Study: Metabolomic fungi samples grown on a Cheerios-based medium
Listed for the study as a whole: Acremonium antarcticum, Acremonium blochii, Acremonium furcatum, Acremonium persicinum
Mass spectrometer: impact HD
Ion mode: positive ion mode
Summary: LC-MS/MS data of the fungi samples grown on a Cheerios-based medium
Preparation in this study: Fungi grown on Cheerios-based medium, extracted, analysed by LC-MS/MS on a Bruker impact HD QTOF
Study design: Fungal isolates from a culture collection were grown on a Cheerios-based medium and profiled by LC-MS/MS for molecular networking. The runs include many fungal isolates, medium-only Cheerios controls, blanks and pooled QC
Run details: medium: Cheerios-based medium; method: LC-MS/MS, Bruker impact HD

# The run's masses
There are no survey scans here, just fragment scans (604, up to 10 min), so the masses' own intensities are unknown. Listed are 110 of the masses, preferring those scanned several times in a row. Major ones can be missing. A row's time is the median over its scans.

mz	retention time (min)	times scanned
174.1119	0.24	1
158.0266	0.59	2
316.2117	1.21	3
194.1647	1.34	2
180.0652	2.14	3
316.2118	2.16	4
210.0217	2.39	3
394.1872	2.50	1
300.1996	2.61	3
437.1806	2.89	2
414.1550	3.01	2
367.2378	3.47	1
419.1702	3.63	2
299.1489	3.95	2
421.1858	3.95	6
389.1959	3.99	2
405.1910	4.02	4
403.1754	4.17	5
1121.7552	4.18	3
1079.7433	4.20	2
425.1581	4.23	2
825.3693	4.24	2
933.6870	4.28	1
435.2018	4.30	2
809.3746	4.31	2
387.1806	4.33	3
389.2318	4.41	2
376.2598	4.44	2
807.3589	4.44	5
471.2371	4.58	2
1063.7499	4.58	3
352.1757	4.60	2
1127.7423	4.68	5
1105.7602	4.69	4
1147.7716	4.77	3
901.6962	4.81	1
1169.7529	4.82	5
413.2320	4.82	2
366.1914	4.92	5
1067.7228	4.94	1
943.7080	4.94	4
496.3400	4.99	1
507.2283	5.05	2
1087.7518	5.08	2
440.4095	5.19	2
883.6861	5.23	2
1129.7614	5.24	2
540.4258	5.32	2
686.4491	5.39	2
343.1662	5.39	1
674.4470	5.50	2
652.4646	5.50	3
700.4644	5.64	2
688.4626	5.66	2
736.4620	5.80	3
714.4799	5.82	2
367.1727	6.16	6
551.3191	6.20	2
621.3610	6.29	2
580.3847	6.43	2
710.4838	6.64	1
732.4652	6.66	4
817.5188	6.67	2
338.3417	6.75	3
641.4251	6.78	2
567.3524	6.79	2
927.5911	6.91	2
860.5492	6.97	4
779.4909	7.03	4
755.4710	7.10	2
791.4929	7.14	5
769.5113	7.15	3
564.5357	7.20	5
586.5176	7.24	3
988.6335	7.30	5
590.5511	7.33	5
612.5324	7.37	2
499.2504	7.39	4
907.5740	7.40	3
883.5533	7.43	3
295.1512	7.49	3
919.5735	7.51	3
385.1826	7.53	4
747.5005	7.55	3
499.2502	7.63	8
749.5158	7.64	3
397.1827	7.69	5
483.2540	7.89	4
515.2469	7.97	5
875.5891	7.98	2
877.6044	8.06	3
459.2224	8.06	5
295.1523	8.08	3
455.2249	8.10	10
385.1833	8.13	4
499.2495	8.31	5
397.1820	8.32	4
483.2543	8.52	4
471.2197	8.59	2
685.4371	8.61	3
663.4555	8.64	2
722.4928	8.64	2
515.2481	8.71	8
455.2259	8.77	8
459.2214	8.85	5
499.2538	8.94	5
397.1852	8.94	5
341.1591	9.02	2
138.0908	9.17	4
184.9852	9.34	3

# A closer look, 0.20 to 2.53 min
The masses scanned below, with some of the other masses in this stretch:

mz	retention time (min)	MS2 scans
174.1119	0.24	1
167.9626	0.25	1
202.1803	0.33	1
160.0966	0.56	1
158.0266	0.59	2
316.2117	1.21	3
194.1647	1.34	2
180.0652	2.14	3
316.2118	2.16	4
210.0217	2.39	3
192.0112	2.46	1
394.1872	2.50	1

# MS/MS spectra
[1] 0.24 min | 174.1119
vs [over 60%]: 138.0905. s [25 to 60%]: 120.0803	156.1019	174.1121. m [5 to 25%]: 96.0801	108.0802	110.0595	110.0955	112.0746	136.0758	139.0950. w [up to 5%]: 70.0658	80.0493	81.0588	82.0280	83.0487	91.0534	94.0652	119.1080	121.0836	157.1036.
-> Likely swainsonine, OC1CN2CCCC(O)C2C1O (C8H15NO3, [M+H]+). Estimated probability 0.84. Likely class: Indolizidines.
Ranked candidates for C8H15NO3 [M+H]+: 0.84 swainsonine, OC1CN2CCCC(O)C2C1O | 0.16 other
Fragment ions: 70.0658: C4H8N+ pyrrolinium (proline/pyrrolidine immonium) | 96.0801: C6H10N+ (loss of C2H6O3) | 108.0802: C7H10N+ | 110.0595: C6H8NO+ | 110.0955: C7H12N+ (loss of CH2O2 + H2O) | 112.0746: C6H10NO+ (loss of C2H6O2) | 120.0803: C8H10N+ (loss of 3 H2O) | 138.0905: C8H12NO+ (loss of 2 H2O) | 156.1019: C8H14NO2+ (loss of H2O) | 174.1121: C8H16NO3+ precursor

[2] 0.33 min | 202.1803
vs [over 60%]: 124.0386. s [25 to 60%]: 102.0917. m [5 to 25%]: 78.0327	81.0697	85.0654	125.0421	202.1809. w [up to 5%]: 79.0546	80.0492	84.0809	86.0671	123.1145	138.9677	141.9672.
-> Best ion formula, uncertain: C11H24NO2+. Much of the strong signal is not assigned to this ion.

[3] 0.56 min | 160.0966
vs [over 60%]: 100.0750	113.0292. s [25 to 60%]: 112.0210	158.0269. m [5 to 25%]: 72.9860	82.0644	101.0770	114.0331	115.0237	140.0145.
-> Likely formula C7H13NO3 ([M+H]+, ion C7H14NO3+). Much of the strong signal is not assigned to this ion.

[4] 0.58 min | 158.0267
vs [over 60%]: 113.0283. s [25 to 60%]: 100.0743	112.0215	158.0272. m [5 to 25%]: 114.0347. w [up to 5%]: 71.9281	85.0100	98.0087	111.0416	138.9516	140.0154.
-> Likely Cc1ncsc1CC(=O)O (C6H7NO2S, [M+H]+). Estimated probability 0.73.
Ranked candidates for C6H7NO2S [M+H]+: 0.73 Cc1ncsc1CC(=O)O | 0.27 other
Fragment ions: 85.0100: C4H5S+ (loss of C2H3NO2) | 112.0215: C5H6NS+ (loss of CH2O2) | 140.0154: C6H6NOS+ (loss of H2O) | 158.0272: C6H8NO2S+ precursor

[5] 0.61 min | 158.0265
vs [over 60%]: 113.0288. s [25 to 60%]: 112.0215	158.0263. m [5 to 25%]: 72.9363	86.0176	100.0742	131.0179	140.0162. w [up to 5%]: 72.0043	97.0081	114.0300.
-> Likely Cc1ncsc1CC(=O)O (C6H7NO2S, [M+H]+). Estimated probability 0.73.
Ranked candidates for C6H7NO2S [M+H]+: 0.73 Cc1ncsc1CC(=O)O | 0.27 other
Fragment ions: 112.0215: C5H6NS+ (loss of CH2O2) | 140.0162: C6H6NOS+ (loss of H2O) | 158.0263: C6H8NO2S+ precursor

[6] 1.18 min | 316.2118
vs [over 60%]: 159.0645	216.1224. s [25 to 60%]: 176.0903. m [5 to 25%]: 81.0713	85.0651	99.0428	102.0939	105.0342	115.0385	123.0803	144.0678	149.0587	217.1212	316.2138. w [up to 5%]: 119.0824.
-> [M+H]+ of C16H29NO5; best candidate, uncertain: COC(=O)CCC(=O)OCCN1C(C)(C)CC(O)CC1(C)C. Estimated probability 0.52.
Ranked candidates for C16H29NO5 [M+H]+: 0.52 COC(=O)CCC(=O)OCCN1C(C)(C)CC(O)CC1(C)C | 0.06 C=C(CC(=O)OC)OOCCN1C(C)(C)CC(O)CC1(C)C | 0.03 COC(=O)CCC(=O)OCCN1C(C)(C)CCC(O)C1(C)C | 0.39 other
Fragment ions: 85.0651: C5H9O+ | 99.0428: C5H7O2+ | 105.0342: C7H5O+ | 115.0385: C5H7O3+ | 123.0803: C8H11O+ | 149.0587: C9H9O2+ | 159.0645: C7H11O4+ | 176.0903: C7H14NO4+ | 216.1224: C10H18NO4+ | 217.1212: C14H17O2+ | 316.2138: C16H30NO5+ precursor

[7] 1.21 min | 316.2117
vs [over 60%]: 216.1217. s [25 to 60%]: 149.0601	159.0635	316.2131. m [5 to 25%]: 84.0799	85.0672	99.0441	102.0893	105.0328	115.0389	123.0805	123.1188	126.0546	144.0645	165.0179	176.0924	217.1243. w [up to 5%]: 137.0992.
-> [M+H]+ of C16H29NO5; best candidate, uncertain: COC(=O)CCC(=O)OCCN1C(C)(C)CC(O)CC1(C)C. Estimated probability 0.53.
Ranked candidates for C16H29NO5 [M+H]+: 0.53 COC(=O)CCC(=O)OCCN1C(C)(C)CC(O)CC1(C)C | 0.06 C=C(CC(=O)OC)OOCCN1C(C)(C)CC(O)CC1(C)C | 0.03 COC(=O)CCC(=O)OCCN1C(C)(C)CCC(O)C1(C)C | 0.38 other
Fragment ions: 84.0799: C5H10N+ | 99.0441: C5H7O2+ | 105.0328: C7H5O+ | 115.0389: C5H7O3+ | 123.0805: C8H11O+ | 126.0546: C6H8NO2+ | 144.0645: C6H10NO3+ | 149.0601: C9H9O2+ | 159.0635: C7H11O4+ | 176.0924: C7H14NO4+ | 216.1217: C10H18NO4+ | 316.2131: C16H30NO5+ precursor

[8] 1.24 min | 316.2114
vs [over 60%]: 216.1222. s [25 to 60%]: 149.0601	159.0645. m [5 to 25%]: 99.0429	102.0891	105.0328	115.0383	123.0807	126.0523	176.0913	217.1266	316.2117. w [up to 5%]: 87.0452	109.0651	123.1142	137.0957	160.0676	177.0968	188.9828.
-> [M+H]+ of C16H29NO5; best candidate, uncertain: COC(=O)CCC(=O)OCCN1C(C)(C)CC(O)CC1(C)C. Estimated probability 0.51.
Ranked candidates for C16H29NO5 [M+H]+: 0.51 COC(=O)CCC(=O)OCCN1C(C)(C)CC(O)CC1(C)C | 0.06 C=C(CC(=O)OC)OOCCN1C(C)(C)CC(O)CC1(C)C | 0.03 COC(=O)CCC(=O)OCCN1C(C)(C)CCC(O)C1(C)C | 0.40 other
Fragment ions: 99.0429: C5H7O2+ | 105.0328: C7H5O+ | 109.0651: C7H9O+ | 115.0383: C5H7O3+ | 123.0807: C8H11O+ | 149.0601: C9H9O2+ | 159.0645: C7H11O4+ | 176.0913: C7H14NO4+ | 216.1222: C10H18NO4+ | 316.2117: C16H30NO5+ precursor

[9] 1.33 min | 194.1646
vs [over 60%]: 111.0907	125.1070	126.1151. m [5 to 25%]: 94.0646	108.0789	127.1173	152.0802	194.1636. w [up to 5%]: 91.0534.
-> The ion is C11H20N3+. Estimated probability 0.99.
Fragment ions: 91.0534: C7H7+ | 94.0646: C6H8N+ | 111.0907: C6H11N2+ (loss of C5H9N) | 125.1070: C7H13N2+ (loss of C4H7N) | 194.1636: C11H20N3+ precursor

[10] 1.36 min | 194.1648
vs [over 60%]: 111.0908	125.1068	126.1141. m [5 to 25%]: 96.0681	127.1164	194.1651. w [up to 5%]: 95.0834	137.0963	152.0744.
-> The ion is C11H20N3+. Estimated probability 0.99.
Fragment ions: 111.0908: C6H11N2+ (loss of C5H9N) | 125.1068: C7H13N2+ (loss of C4H7N) | 194.1651: C11H20N3+ precursor

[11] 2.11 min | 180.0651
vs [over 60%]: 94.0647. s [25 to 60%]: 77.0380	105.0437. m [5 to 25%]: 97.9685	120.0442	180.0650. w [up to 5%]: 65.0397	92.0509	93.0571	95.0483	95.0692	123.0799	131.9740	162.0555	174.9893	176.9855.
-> Likely 4-Acetamidobenzoic acid, CC(=O)Nc1ccc(C(=O)O)cc1 (C9H9NO3, [M+H]+). Estimated probability 0.83.
Ranked candidates for C9H9NO3 [M+H]+: 0.83 4-Acetamidobenzoic acid, CC(=O)Nc1ccc(C(=O)O)cc1 | 0.17 other
Fragment ions: 77.0380: C6H5+ phenyl | 94.0647: C6H8N+ (loss of C3H2O3) | 95.0483: C6H7O+ (loss of C3H3NO2) | 120.0442: C7H6NO+ (loss of C2H4O2) | 162.0555: C9H8NO2+ (loss of H2O) | 180.0650: C9H10NO3+ precursor

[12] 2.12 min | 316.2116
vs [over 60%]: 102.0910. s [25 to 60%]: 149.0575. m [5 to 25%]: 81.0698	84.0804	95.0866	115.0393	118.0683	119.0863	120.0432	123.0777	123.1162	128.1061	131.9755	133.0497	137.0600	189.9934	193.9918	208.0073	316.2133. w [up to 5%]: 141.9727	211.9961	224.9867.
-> Likely formula C16H29NO5 ([M+H]+, ion C16H30NO5+). Estimated probability 0.84.
Ranked candidates for C16H29NO5 [M+H]+: 0.21 COC(=O)CCC(=O)OCCN1C(C)(C)CC(O)CC1(C)C | 0.06 COC(=O)CCC(=O)OC1CC(C)(C)N(CCO)C(C)(C)C1 (in silico) | 0.73 other
Fragment ions: 81.0698: C6H9+ | 84.0804: C5H10N+ | 102.0910: C5H12NO+ | 115.0393: C5H7O3+ | 119.0863: C9H11+ | 120.0432: C7H6NO+ | 123.1162: C9H15+ | 128.1061: C7H14NO+ | 133.0497: C5H9O4+ | 316.2133: C16H30NO5+ precursor

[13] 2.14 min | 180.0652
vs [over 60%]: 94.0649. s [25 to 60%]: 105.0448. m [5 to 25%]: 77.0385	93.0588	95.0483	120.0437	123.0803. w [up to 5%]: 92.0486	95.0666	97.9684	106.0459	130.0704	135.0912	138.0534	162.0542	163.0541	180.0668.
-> Likely 4-Acetamidobenzoic acid, CC(=O)Nc1ccc(C(=O)O)cc1 (C9H9NO3, [M+H]+). Estimated probability 0.83. Likely class: Benzene and substituted derivatives.
Ranked candidates for C9H9NO3 [M+H]+: 0.83 4-Acetamidobenzoic acid, CC(=O)Nc1ccc(C(=O)O)cc1 | 0.17 other
Fragment ions: 77.0385: C6H5+ phenyl | 92.0486: C6H6N+ (loss of C3H4O3) | 94.0649: C6H8N+ (loss of C3H2O3) | 95.0483: C6H7O+ (loss of C3H3NO2) | 120.0437: C7H6NO+ (loss of C2H4O2) | 180.0668: C9H10NO3+ precursor

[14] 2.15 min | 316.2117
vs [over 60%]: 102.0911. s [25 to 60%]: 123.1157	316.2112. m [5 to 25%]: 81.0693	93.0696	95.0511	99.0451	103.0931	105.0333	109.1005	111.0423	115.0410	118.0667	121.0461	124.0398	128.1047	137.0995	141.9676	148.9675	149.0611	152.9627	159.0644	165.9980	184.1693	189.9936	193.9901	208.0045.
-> Best ion formula, uncertain: C16H30NO5+. A better scan would help confirm this. Estimated probability 0.84.
Fragment ions: 81.0693: C6H9+ | 93.0696: C7H9+ | 105.0333: C7H5O+ | 109.1005: C8H13+ | 123.1157: C9H15+ | 159.0644: C7H11O4+ | 184.1693: C11H22NO+ | 316.2112: C16H30NO5+ precursor

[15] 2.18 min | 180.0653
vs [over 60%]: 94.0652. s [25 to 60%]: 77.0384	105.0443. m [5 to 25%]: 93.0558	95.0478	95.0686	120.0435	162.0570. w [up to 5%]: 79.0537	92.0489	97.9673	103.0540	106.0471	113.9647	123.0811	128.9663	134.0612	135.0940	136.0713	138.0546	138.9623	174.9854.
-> Likely 4-Acetamidobenzoic acid, CC(=O)Nc1ccc(C(=O)O)cc1 (C9H9NO3, [M+H]+). Estimated probability 0.83.
Ranked candidates for C9H9NO3 [M+H]+: 0.83 4-Acetamidobenzoic acid, CC(=O)Nc1ccc(C(=O)O)cc1 | 0.17 other
Fragment ions: 77.0384: C6H5+ phenyl | 94.0652: C6H8N+ (loss of C3H2O3) | 95.0478: C6H7O+ (loss of C3H3NO2) | 120.0435: C7H6NO+ (loss of C2H4O2)

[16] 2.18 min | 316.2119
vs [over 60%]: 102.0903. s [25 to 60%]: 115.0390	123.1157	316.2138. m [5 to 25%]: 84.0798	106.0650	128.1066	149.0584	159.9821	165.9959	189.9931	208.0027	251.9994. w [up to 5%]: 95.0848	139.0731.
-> Likely formula C16H29NO5 ([M+H]+, ion C16H30NO5+). Estimated probability 0.85.
Ranked candidates for C16H29NO5 [M+H]+: 0.21 COC(=O)CCC(=O)OCCN1C(C)(C)CC(O)CC1(C)C | 0.06 COC(=O)CCC(=O)OC1CC(C)(C)N(CCO)C(C)(C)C1 (in silico) | 0.73 other
Fragment ions: 84.0798: C5H10N+ | 95.0848: C7H11+ | 102.0903: C5H12NO+ | 106.0650: C7H8N+ | 115.0390: C5H7O3+ | 123.1157: C9H15+ | 128.1066: C7H14NO+ | 149.0584: C9H9O2+ | 316.2138: C16H30NO5+ precursor

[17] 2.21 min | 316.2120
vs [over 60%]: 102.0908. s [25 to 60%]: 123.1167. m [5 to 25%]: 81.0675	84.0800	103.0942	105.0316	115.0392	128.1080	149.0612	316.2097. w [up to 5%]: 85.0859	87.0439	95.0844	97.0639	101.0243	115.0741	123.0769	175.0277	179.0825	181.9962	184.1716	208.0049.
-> Likely formula C16H29NO5 ([M+H]+, ion C16H30NO5+). Estimated probability 0.89.
Ranked candidates for C16H29NO5 [M+H]+: 0.11 COC(=O)CCC(=O)OCCN1C(C)(C)CC(O)CC1(C)C | 0.03 CC1(C)CC(OC(=O)CCCC(=O)O)CC(C)(C)N1CCO (in silico) | 0.03 COC(=O)CCC(=O)OC1CC(C)(C)N(CCO)C(C)(C)C1 (in silico) | 0.83 other
Fragment ions: 84.0800: C5H10N+ | 102.0908: C5H12NO+ | 115.0392: C5H7O3+ | 123.1167: C9H15+ | 316.2097: C16H30NO5+ precursor

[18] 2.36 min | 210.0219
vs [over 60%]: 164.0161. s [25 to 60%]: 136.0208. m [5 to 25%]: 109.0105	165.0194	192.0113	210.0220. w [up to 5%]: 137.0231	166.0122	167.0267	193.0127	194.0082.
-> Likely formula C9H7NO3S ([M+H]+, ion C9H8NO3S+). Estimated probability 1.00.
Ranked candidates for C9H7NO3S [M+H]+: 0.17 2-(2-oxo-1,3-benzothiazol-3-yl)acetic acid, O=C(O)Cn1c(=O)sc2ccccc21 | 0.09 2-(2-thiophen-2-yl-1,3-oxazol-4-yl)acetic acid, O=C(O)Cc1coc(-c2cccs2)n1 | 0.74 other
Fragment ions: 109.0105: C6H5S+ | 136.0208: C7H6NS+ (loss of C2H2O3) | 164.0161: C8H6NOS+ (loss of CH2O2) | 192.0113: C9H6NO2S+ (loss of H2O) | 210.0220: C9H8NO3S+ precursor

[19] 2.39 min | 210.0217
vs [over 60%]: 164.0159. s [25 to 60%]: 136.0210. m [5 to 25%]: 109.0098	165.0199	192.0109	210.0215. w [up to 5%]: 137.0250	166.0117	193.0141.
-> Likely formula C9H7NO3S ([M+H]+, ion C9H8NO3S+). Estimated probability 1.00.
Ranked candidates for C9H7NO3S [M+H]+: 0.17 2-(2-oxo-1,3-benzothiazol-3-yl)acetic acid, O=C(O)Cn1c(=O)sc2ccccc21 | 0.09 2-(2-thiophen-2-yl-1,3-oxazol-4-yl)acetic acid, O=C(O)Cc1coc(-c2cccs2)n1 | 0.74 other
Fragment ions: 109.0098: C6H5S+ | 136.0210: C7H6NS+ (loss of C2H2O3) | 164.0159: C8H6NOS+ (loss of CH2O2) | 192.0109: C9H6NO2S+ (loss of H2O) | 210.0215: C9H8NO3S+ precursor

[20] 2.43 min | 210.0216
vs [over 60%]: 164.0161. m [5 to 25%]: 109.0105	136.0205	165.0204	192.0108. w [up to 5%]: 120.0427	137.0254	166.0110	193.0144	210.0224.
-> Likely formula C9H7NO3S ([M+H]+, ion C9H8NO3S+). Estimated probability 1.00.
Ranked candidates for C9H7NO3S [M+H]+: 0.17 2-(2-oxo-1,3-benzothiazol-3-yl)acetic acid, O=C(O)Cn1c(=O)sc2ccccc21 | 0.09 2-(2-thiophen-2-yl-1,3-oxazol-4-yl)acetic acid, O=C(O)Cc1coc(-c2cccs2)n1 | 0.74 other
Fragment ions: 109.0105: C6H5S+ | 136.0205: C7H6NS+ (loss of C2H2O3) | 164.0161: C8H6NOS+ (loss of CH2O2) | 192.0108: C9H6NO2S+ (loss of H2O) | 210.0224: C9H8NO3S+ precursor

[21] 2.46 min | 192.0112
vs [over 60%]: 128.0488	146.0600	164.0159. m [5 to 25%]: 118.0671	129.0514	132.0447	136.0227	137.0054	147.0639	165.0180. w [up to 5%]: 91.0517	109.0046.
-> The ion is C9H6NO2S+. Another ion of the same compound would help confirm this. Estimated probability 0.98.
Fragment ions: 128.0488: C9H6N+ (loss of O2S) | 132.0447: C8H6NO+ (loss of COS) | 137.0054: C7H5OS+ (loss of C2HNO) | 164.0159: C8H6NOS+ (loss of CO)

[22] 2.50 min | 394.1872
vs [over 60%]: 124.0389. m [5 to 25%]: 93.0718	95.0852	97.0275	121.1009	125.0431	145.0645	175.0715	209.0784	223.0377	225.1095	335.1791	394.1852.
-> Fragments with one fitting formula: 121.1009 C9H13+, 95.0852 C7H11+.

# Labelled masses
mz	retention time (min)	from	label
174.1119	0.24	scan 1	likely swainsonine, C8H15NO3 [M+H]+
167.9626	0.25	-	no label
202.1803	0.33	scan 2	tentatively C11H24NO2+ (the spectrum may be mixed)
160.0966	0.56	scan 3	probably C7H13NO3 [M+H]+ (the spectrum may be mixed)
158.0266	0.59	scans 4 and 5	likely Cc1ncsc1CC(=O)O, C6H7NO2S [M+H]+
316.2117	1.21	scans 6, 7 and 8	tentatively COC(=O)CCC(=O)OCCN1C(C)(C)CC(O)CC1(C)C, C16H29NO5 [M+H]+, usually a lab contaminant
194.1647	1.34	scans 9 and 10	C11H20N3+
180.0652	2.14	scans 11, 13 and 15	likely 4-Acetamidobenzoic acid, C9H9NO3 [M+H]+
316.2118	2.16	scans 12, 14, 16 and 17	probably C16H29NO5 [M+H]+
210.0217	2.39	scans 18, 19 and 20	probably C9H7NO3S [M+H]+
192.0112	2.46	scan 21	probably C9H6NO2S+
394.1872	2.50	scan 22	no label